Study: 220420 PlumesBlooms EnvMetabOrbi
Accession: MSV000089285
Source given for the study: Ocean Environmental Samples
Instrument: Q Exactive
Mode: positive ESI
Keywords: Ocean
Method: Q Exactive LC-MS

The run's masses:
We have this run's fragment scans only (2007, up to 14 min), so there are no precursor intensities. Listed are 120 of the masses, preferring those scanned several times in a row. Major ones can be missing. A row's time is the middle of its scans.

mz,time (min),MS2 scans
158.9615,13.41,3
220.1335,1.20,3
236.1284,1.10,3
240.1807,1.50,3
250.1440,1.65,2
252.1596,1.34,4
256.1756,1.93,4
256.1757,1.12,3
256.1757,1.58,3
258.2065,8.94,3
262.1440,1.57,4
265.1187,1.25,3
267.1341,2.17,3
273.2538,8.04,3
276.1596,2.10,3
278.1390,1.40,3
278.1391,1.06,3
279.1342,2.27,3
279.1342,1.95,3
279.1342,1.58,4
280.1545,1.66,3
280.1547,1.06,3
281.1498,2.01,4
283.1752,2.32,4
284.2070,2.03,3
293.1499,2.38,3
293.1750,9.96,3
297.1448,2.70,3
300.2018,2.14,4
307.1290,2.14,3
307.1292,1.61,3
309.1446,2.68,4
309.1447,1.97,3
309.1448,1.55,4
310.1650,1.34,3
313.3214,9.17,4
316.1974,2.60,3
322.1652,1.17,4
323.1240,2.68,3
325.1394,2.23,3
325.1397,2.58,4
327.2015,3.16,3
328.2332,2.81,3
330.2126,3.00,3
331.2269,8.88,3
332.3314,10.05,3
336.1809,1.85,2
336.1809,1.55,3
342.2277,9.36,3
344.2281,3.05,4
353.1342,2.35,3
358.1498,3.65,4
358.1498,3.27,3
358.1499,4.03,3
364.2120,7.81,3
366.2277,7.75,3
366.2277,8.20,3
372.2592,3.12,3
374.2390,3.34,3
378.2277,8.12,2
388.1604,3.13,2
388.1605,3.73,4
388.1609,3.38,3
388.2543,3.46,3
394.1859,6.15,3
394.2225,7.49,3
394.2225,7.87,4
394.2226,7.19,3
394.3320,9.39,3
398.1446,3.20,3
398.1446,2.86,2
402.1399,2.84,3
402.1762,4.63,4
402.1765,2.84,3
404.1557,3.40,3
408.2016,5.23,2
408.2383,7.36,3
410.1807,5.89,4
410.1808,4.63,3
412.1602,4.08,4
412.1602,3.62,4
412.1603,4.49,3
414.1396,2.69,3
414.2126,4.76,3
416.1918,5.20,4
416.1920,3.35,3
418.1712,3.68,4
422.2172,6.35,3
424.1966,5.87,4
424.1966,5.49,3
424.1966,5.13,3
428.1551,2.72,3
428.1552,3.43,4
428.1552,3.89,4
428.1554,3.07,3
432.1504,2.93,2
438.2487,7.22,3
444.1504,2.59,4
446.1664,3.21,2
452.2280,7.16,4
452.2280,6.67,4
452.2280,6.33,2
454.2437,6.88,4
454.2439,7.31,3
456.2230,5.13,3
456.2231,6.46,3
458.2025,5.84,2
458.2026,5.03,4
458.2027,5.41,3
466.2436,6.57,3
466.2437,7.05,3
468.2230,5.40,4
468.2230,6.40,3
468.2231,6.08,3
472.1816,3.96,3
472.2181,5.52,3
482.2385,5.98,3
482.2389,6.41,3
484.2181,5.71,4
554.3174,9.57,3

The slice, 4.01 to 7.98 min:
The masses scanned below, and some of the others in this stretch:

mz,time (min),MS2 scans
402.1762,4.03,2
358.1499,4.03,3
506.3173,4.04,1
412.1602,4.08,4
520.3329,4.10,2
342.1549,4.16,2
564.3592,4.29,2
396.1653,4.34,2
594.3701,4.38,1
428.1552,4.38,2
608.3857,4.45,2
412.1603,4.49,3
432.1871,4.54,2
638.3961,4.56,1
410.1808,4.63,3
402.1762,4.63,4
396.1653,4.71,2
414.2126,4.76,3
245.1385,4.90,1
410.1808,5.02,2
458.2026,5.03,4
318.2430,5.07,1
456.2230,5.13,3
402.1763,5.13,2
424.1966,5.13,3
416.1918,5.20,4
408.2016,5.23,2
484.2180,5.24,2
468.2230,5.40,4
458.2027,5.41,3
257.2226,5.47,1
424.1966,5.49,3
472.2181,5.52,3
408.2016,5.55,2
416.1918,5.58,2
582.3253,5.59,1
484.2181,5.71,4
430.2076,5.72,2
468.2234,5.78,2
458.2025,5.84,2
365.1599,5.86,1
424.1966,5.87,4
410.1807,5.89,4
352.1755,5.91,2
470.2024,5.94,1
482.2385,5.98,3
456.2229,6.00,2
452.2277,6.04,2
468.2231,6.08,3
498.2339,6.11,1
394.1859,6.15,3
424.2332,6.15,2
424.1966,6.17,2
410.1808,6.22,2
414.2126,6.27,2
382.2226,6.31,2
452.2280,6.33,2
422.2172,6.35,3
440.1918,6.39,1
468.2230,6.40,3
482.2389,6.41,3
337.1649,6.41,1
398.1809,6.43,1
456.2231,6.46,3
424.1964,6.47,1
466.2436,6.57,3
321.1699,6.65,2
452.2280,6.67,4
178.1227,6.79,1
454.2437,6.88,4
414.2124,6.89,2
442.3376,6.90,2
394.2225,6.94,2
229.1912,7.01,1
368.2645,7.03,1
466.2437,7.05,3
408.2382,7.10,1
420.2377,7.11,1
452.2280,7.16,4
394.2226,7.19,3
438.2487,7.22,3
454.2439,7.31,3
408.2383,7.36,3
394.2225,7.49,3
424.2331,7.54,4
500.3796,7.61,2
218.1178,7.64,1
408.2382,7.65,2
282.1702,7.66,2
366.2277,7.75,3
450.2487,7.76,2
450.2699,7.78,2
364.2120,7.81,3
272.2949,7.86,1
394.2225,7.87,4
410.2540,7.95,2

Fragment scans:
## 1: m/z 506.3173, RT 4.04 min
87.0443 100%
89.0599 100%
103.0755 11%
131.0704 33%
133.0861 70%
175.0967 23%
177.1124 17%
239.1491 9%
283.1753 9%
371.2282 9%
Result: C21H48NO12+; most likely C21H44O12 as [M+NH4]+. No structure assigned. Estimated probability 0.95. Likely class: Organooxygen compounds.
Annotated peaks: 87.0443: C4H7O2+; 89.0599: C4H9O2+; 103.0755: C5H11O2+; 131.0704: C6H11O3+; 133.0861: C6H13O3+; 175.0967: C8H15O4+; 177.1124: C8H17O4+; 239.1491: C10H23O6+; 283.1753: C12H27O7+; 371.2282: C16H35O9+

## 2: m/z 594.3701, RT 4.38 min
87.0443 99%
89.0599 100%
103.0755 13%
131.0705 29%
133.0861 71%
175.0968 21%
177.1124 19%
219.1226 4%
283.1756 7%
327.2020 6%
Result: C25H56NO14+; most likely C25H52O14 as [M+NH4]+. No structure assigned. Estimated probability 0.81.
Annotated peaks: 87.0443: C4H7O2+; 89.0599: C4H9O2+; 103.0755: C5H11O2+; 131.0705: C6H11O3+; 133.0861: C6H13O3+; 175.0968: C8H15O4+; 177.1124: C8H17O4+; 219.1226: C10H19O5+; 283.1756: C12H27O7+; 327.2020: C14H31O8+

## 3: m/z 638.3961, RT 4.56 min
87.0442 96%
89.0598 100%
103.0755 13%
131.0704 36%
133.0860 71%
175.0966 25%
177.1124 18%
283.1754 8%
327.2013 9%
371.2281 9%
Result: C27H60NO15+; most likely C27H56O15 as [M+NH4]+. No structure assigned. Estimated probability 0.71.
Annotated peaks: 87.0442: C4H7O2+; 89.0598: C4H9O2+; 103.0755: C5H11O2+; 131.0704: C6H11O3+; 133.0860: C6H13O3+; 175.0966: C8H15O4+; 177.1124: C8H17O4+; 283.1754: C12H27O7+; 327.2013: C14H31O8+; 371.2281: C16H35O9+

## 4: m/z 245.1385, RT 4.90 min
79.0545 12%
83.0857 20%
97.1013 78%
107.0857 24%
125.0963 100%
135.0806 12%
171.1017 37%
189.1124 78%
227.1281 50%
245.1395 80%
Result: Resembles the [M+H]+ spectrum of Diethyl 2-methyl-3-oxosuccinate (CCOC(=O)C(=O)C(C)C(=O)OCC, m/z 203.0914); the precursor differs by +C3H6. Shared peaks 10, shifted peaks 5. Ion C12H21O5+, neutral C12H20O5. The formula is firmer than the structure.
Annotated peaks: 79.0545: C6H7+; 83.0857: C6H11+; 97.1013: C7H13+; 107.0857: C8H11+; 125.0963: C8H13O+; 135.0806: C9H11O+; 171.1017: C9H15O3+ loss of C3H6O2; 189.1124: C9H17O4+ loss of C3H4O; 245.1395: precursor

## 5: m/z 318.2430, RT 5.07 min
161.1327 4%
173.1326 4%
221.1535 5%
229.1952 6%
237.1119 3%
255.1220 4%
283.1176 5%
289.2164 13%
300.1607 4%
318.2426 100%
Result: Composition C20H32NO2+; not identified further. Estimated probability 0.99.
Annotated peaks: 161.1327: C12H17+; 173.1326: C13H17+; 221.1535: C14H21O2+ loss of C6H11N; 229.1952: C17H25+ loss of C3H7NO2; 289.2164: C19H29O2+ loss of CH3N; 318.2426: precursor

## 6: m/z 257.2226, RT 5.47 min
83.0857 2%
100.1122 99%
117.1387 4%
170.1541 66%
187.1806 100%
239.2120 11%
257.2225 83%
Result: C14H29N2O2+; most likely C14H28N2O2 as [M+H]+. No structure assigned. Estimated probability 0.99.
Annotated peaks: 100.1122: C6H14N+; 117.1387: C6H17N2+; 170.1541: C10H20NO+ loss of C4H9NO; 187.1806: C10H23N2O+ loss of C4H6O; 239.2120: C14H27N2O+ loss of H2O; 257.2225: precursor

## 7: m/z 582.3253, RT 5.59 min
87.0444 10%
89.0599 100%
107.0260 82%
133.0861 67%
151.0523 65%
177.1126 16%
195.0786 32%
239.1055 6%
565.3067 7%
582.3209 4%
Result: C24H53ClNO12+; most likely C24H49ClO12 as [M+NH4]+. No structure assigned. Estimated probability 0.94.
Annotated peaks: 87.0444: C4H7O2+; 89.0599: C4H9O2+; 107.0260: C4H8ClO+; 133.0861: C6H13O3+; 151.0523: C6H12ClO2+; 177.1126: C8H17O4+; 195.0786: C8H16ClO3+; 239.1055: C10H20ClO4+; 582.3209: precursor
Candidates for C24H49ClO12 [M+NH4]+, with the chance of each: OCCOCCOCCOCCOCCOCCOCCOCCOCCOCCOCCOCCCl 47%; none of these 53%

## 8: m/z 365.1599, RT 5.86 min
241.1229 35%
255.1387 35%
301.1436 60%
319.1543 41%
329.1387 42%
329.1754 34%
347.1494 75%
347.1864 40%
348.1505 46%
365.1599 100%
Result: Composition C19H25O7+; not identified further. Estimated probability 1.00.
Annotated peaks: 241.1229: C16H17O2+; 255.1387: C17H19O2+; 301.1436: C18H21O4+ loss of CH2O2 + H2O; 319.1543: C18H23O5+ loss of CH2O2; 329.1387: C19H21O5+ loss of 2 H2O; 347.1494: C19H23O6+ loss of H2O; 365.1599: precursor

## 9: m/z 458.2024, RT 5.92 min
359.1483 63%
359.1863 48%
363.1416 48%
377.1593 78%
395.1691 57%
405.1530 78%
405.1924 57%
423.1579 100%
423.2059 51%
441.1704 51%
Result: Composition C21H32NO10+; not identified further. This ion alone may not settle the call.

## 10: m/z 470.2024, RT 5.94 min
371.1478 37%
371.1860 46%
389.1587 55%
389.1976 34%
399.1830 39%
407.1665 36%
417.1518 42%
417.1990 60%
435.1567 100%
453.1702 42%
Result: Composition C22H32NO10+; not identified further.

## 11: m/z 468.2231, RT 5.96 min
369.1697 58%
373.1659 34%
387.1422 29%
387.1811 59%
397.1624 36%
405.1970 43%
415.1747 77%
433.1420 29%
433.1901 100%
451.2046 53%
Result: C23H34NO9+; most likely C23H30O9 as [M+NH4]+. No structure assigned. Estimated probability 0.92.
Annotated peaks: 369.1697: C22H25O5+; 373.1659: C21H25O6+; 387.1811: C22H27O6+; 415.1747: C23H27O7+ loss of 2 H2O + NH3

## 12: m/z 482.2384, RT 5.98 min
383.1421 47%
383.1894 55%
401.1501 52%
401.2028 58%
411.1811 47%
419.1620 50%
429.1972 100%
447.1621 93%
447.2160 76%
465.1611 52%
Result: Composition C24H36NO9+; not identified further. A better scan would help confirm this.

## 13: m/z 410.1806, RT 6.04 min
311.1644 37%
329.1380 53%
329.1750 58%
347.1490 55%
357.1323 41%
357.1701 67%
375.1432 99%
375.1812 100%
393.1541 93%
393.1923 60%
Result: C20H28NO8+; most likely C20H24O8 as [M+NH4]+. No structure assigned. Estimated probability 0.95.
Annotated peaks: 329.1380: C19H21O5+; 347.1490: C19H23O6+ loss of CH5NO2; 393.1541: C20H25O8+ loss of NH3

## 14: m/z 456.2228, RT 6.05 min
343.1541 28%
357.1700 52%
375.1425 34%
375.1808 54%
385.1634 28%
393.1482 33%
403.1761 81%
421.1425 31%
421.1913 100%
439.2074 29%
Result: Composition C22H34NO9+; not identified further. Estimated probability 1.00.
Annotated peaks: 343.1541: C20H23O5+; 357.1700: C21H25O5+; 375.1808: C21H27O6+; 403.1761: C22H27O7+ loss of 2 H2O + NH3

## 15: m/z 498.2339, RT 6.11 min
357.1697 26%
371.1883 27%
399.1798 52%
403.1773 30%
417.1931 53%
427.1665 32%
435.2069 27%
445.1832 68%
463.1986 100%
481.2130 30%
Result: C24H36NO10+; most likely C24H32O10 as [M+NH4]+. No structure assigned.

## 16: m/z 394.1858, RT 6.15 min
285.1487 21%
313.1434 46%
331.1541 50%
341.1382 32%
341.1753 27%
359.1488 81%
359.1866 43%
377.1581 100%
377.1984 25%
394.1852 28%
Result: C20H28NO7+; most likely C20H24O7 as [M+NH4]+. No structure assigned. Estimated probability 0.99.
Annotated peaks: 285.1487: C18H21O3+; 313.1434: C19H21O4+; 331.1541: C19H23O5+ loss of CH5NO2; 341.1382: C20H21O5+ loss of 2 H2O + NH3; 359.1488: C20H23O6+ loss of H2O + NH3; 394.1852: precursor

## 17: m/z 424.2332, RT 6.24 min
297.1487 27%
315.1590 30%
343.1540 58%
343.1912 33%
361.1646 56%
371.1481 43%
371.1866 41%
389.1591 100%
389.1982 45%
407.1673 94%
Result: C22H34NO7+; most likely C22H30O7 as [M+NH4]+. No structure assigned. Estimated probability 0.92.
Annotated peaks: 297.1487: C19H21O3+; 315.1590: C19H23O4+; 343.1540: C20H23O5+; 343.1912: C21H27O4+; 361.1646: C20H25O6+; 371.1866: C22H27O5+ loss of 2 H2O + NH3

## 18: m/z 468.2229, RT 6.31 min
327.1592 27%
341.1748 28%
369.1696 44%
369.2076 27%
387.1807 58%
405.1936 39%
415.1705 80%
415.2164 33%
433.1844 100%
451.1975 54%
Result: C23H34NO9+; most likely C23H30O9 as [M+NH4]+. No structure assigned. Estimated probability 0.92.
Annotated peaks: 327.1592: C20H23O4+; 341.1748: C21H25O4+; 369.1696: C22H25O5+; 387.1807: C22H27O6+; 451.1975: C23H31O9+ loss of NH3

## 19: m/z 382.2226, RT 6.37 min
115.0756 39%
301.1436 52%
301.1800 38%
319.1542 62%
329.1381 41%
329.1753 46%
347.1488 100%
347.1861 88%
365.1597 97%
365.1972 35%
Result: C20H32NO6+; most likely C20H28O6 as [M+NH4]+. No structure assigned. Estimated probability 0.98.
Annotated peaks: 115.0756: C6H11O2+; 301.1436: C18H21O4+; 301.1800: C19H25O3+; 319.1542: C18H23O5+; 329.1753: C20H25O4+ loss of 2 H2O + NH3; 347.1861: C20H27O5+ loss of H2O + NH3; 365.1972: C20H29O6+ loss of NH3

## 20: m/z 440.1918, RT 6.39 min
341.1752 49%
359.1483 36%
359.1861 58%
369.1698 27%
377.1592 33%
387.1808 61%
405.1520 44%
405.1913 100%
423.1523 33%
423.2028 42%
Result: Likely metal adduct ion. Estimated probability 0.50.

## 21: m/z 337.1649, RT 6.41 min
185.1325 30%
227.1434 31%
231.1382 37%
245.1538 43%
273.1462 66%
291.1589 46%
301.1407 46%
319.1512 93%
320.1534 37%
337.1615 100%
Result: Losses from the precursor: CH2O2 to 291.1589. No formula scored well. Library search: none.

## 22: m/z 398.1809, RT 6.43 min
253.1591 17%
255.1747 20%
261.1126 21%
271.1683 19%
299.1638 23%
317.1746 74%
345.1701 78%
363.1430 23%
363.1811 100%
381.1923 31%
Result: C19H28NO8+; most likely C19H24O8 as [M+NH4]+. No structure assigned.

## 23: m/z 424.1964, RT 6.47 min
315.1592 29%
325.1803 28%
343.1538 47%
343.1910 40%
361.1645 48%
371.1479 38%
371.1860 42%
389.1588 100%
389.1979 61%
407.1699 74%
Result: C21H30NO8+; most likely C21H26O8 as [M+NH4]+. No structure assigned. Estimated probability 0.94.
Annotated peaks: 315.1592: C19H23O4+; 343.1538: C20H23O5+; 361.1645: C20H25O6+ loss of CH5NO2; 407.1699: C21H27O8+ loss of NH3

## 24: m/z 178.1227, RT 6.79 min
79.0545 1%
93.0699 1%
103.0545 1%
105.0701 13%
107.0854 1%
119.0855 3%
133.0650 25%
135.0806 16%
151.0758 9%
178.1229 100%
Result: Composition C11H16NO+; not identified further. Estimated probability 0.99.
Annotated peaks: 79.0545: C6H7+ loss of C5H9NO; 105.0701: C8H9+ loss of C3H7NO; 107.0854: C8H11+ loss of C3H5NO; 119.0855: C9H11+ loss of C2H5NO; 133.0650: C9H9O+ loss of C2H7N; 135.0806: C9H11O+ loss of C2H5N; 178.1229: precursor

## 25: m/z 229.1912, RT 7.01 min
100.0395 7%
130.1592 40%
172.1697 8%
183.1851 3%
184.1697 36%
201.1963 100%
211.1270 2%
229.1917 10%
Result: C12H25N2O2+; most likely C12H24N2O2 as [M+H]+. No structure assigned. Estimated probability 0.77.
Annotated peaks: 100.0395: C4H6NO2+; 130.1592: C8H20N+ loss of C4H5NO2; 172.1697: C10H22NO+ loss of C2H3NO; 184.1697: C11H22NO+ loss of CH3NO; 201.1963: C11H25N2O+ loss of CO; 229.1917: precursor

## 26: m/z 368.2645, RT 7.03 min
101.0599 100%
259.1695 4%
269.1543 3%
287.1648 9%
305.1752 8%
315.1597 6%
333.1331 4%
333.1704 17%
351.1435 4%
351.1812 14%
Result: C17H38NO7+; most likely C17H34O7 as [M+NH4]+. No structure assigned. Estimated probability 0.90.
Annotated peaks: 101.0599: C5H9O2+

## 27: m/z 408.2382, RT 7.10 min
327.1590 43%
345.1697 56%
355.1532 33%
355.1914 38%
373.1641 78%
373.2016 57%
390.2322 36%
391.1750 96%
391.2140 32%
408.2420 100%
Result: Losses from the precursor: H2O + NH3 to 373.2016. No formula scored well. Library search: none.

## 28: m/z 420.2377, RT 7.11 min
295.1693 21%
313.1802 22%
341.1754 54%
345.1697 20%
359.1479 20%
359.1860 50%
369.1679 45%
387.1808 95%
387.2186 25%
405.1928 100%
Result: Tentative composition C23H34NO6+. This ion alone may not settle the call.

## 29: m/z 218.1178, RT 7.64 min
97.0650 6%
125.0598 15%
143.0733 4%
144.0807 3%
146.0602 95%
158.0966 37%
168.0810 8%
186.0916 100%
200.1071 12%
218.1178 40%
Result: C13H16NO2+; most likely C13H15NO2 as [M+H]+. No structure assigned. Estimated probability 0.77.
Annotated peaks: 97.0650: C6H9O+; 125.0598: C7H9O2+ loss of C6H7N; 146.0602: C9H8NO+ loss of C4H8O; 158.0966: C11H12N+ loss of C2H4O2; 168.0810: C12H10N+; 186.0916: C12H12NO+ loss of CH4O; 200.1071: C13H14NO+ loss of H2O; 218.1178: precursor

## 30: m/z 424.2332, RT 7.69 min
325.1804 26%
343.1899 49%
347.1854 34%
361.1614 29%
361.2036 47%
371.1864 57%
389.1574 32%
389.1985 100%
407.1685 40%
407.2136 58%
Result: C22H34NO7+; most likely C22H30O7 as [M+NH4]+. No structure assigned. Estimated probability 0.86.
Annotated peaks: 325.1804: C21H25O3+; 343.1899: C21H27O4+; 347.1854: C20H27O5+ loss of C2H7NO2; 371.1864: C22H27O5+ loss of 2 H2O + NH3

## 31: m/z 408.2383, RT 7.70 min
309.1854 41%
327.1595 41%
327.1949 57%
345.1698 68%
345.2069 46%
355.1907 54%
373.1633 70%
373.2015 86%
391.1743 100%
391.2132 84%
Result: C22H34NO6+; most likely C22H30O6 as [M+NH4]+. No structure assigned. Estimated probability 0.90.
Annotated peaks: 309.1854: C21H25O2+; 327.1595: C20H23O4+; 345.1698: C20H25O5+; 345.2069: C21H29O4+ loss of CH5NO2; 355.1907: C22H27O4+ loss of 2 H2O + NH3; 373.2015: C22H29O5+ loss of H2O + NH3; 391.2132: C22H31O6+ loss of NH3

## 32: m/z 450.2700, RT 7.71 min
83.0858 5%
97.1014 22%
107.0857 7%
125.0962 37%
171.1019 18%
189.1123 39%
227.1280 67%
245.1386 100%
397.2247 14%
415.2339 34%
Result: Tentative composition C21H40NO9+.
Annotated peaks: 83.0858: C6H11+; 97.1014: C7H13+; 107.0857: C8H11+; 125.0962: C8H13O+; 171.1019: C9H15O3+; 189.1123: C9H17O4+; 227.1280: C12H19O4+; 245.1386: C12H21O5+; 415.2339: C21H35O8+ loss of H2O + NH3

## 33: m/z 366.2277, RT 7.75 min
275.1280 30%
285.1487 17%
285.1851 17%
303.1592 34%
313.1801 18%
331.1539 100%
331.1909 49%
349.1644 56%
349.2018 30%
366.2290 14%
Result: C20H32NO5+; most likely C20H28O5 as [M+NH4]+. No structure assigned.

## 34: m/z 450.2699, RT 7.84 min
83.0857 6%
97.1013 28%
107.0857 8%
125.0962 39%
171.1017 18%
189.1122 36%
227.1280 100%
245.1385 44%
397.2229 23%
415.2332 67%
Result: Tentative composition C21H40NO9+.
Annotated peaks: 83.0857: C6H11+; 97.1013: C7H13+; 107.0857: C8H11+; 125.0962: C8H13O+; 171.1017: C9H15O3+; 189.1122: C9H17O4+; 227.1280: C12H19O4+; 245.1385: C12H21O5+; 397.2229: C21H33O7+ loss of 2 H2O + NH3; 415.2332: C21H35O8+ loss of H2O + NH3

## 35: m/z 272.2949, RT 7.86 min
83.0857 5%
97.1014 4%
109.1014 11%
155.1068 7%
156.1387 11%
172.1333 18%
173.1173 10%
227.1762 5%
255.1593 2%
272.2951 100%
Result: No formula scored well. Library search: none.

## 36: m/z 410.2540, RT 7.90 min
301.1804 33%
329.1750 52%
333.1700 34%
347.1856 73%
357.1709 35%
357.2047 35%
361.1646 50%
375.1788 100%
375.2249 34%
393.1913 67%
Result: C22H36NO6+; most likely C22H32O6 as [M+NH4]+. No structure assigned.

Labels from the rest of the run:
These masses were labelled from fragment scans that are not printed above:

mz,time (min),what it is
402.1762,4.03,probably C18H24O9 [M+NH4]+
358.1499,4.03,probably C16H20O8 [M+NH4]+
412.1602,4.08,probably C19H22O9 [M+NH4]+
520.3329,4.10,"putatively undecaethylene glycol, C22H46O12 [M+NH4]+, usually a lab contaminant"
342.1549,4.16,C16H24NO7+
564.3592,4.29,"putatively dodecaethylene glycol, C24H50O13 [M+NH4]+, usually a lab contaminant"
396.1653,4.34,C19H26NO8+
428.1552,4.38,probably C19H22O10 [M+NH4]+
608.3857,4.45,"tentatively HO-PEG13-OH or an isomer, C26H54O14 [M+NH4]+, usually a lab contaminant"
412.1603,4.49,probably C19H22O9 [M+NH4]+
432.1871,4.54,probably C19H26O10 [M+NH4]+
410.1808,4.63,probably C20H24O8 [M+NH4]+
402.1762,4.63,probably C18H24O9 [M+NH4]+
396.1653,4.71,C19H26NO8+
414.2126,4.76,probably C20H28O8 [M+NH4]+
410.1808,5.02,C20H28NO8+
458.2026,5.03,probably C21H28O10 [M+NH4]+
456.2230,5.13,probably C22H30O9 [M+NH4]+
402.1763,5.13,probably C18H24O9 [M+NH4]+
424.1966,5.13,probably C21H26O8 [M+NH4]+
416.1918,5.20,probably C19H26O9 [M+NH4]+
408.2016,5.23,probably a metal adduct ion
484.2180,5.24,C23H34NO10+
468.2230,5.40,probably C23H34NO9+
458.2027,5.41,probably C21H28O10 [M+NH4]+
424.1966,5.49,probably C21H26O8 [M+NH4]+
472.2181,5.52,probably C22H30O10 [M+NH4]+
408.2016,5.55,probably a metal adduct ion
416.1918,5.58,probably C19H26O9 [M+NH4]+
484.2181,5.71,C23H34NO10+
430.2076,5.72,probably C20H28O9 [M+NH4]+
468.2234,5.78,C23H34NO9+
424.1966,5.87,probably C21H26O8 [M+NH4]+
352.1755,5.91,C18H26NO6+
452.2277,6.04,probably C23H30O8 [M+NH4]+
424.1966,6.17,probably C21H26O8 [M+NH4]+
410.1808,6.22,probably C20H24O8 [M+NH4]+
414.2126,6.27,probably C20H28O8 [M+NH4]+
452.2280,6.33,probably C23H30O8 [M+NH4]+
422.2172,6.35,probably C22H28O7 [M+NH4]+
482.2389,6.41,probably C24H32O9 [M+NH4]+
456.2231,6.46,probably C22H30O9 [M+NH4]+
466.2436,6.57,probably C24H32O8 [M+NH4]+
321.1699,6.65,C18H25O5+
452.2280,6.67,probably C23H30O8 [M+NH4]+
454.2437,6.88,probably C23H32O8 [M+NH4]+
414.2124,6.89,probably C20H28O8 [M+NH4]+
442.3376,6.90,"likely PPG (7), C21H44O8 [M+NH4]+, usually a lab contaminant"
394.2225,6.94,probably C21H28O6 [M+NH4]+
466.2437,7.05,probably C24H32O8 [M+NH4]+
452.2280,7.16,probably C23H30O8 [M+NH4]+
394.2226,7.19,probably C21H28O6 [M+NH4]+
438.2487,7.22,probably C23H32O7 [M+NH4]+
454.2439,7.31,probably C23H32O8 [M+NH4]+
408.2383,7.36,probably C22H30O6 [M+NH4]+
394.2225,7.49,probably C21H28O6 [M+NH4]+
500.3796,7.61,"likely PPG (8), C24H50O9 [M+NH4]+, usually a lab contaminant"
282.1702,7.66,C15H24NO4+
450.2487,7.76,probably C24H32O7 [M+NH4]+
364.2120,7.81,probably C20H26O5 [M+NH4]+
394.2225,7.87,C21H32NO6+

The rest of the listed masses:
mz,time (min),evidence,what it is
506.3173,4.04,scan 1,"probably C21H44O12 [M+NH4]+, in a PEG-type series, so probably a contaminant"
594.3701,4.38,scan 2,"probably C25H52O14 [M+NH4]+, in a PEG-type series, so probably a contaminant"
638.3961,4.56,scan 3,"probably C27H56O15 [M+NH4]+, in a PEG-type series, so probably a contaminant"
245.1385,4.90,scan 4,probably C12H20O5 [M+H]+
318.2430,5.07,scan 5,C20H32NO2+
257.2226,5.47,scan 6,probably C14H28N2O2 [M+H]+
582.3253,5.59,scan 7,"probably C24H49ClO12 [M+NH4]+, in a PEG-type series, so probably a contaminant"
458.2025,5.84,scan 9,probably C21H32NO10+
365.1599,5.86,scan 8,C19H25O7+
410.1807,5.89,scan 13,probably C20H24O8 [M+NH4]+
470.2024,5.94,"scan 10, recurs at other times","probably C22H32NO10+ (perhaps background, or a peak's tail)"
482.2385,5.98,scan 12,probably C24H36NO9+
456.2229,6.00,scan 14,C22H34NO9+
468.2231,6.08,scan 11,probably C23H30O9 [M+NH4]+
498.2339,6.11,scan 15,probably C24H32O10 [M+NH4]+
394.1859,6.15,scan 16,probably C20H24O7 [M+NH4]+
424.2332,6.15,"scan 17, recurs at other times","probably C22H30O7 [M+NH4]+ (perhaps background, or a peak's tail)"
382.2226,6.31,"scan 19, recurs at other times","probably C20H28O6 [M+NH4]+ (perhaps background, or a peak's tail)"
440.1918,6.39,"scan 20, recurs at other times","probably a metal adduct ion (perhaps background, or a peak's tail)"
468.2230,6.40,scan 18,probably C23H30O9 [M+NH4]+
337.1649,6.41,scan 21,unknown
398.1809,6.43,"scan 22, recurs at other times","probably C19H24O8 [M+NH4]+ (perhaps background, or a peak's tail)"
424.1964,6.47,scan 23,probably C21H26O8 [M+NH4]+
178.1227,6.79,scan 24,C11H16NO+
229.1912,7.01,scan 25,probably C12H24N2O2 [M+H]+
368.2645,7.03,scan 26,probably C17H34O7 [M+NH4]+
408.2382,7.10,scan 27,unknown
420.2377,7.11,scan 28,tentatively C23H34NO6+
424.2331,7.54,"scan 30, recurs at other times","probably C22H30O7 [M+NH4]+ (perhaps background, or a peak's tail)"
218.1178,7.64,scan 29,probably C13H15NO2 [M+H]+
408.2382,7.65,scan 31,probably C22H30O6 [M+NH4]+
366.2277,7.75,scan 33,probably C20H28O5 [M+NH4]+
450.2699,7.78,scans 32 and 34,tentatively C21H40NO9+
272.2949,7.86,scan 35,unknown
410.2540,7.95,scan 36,probably C22H32O6 [M+NH4]+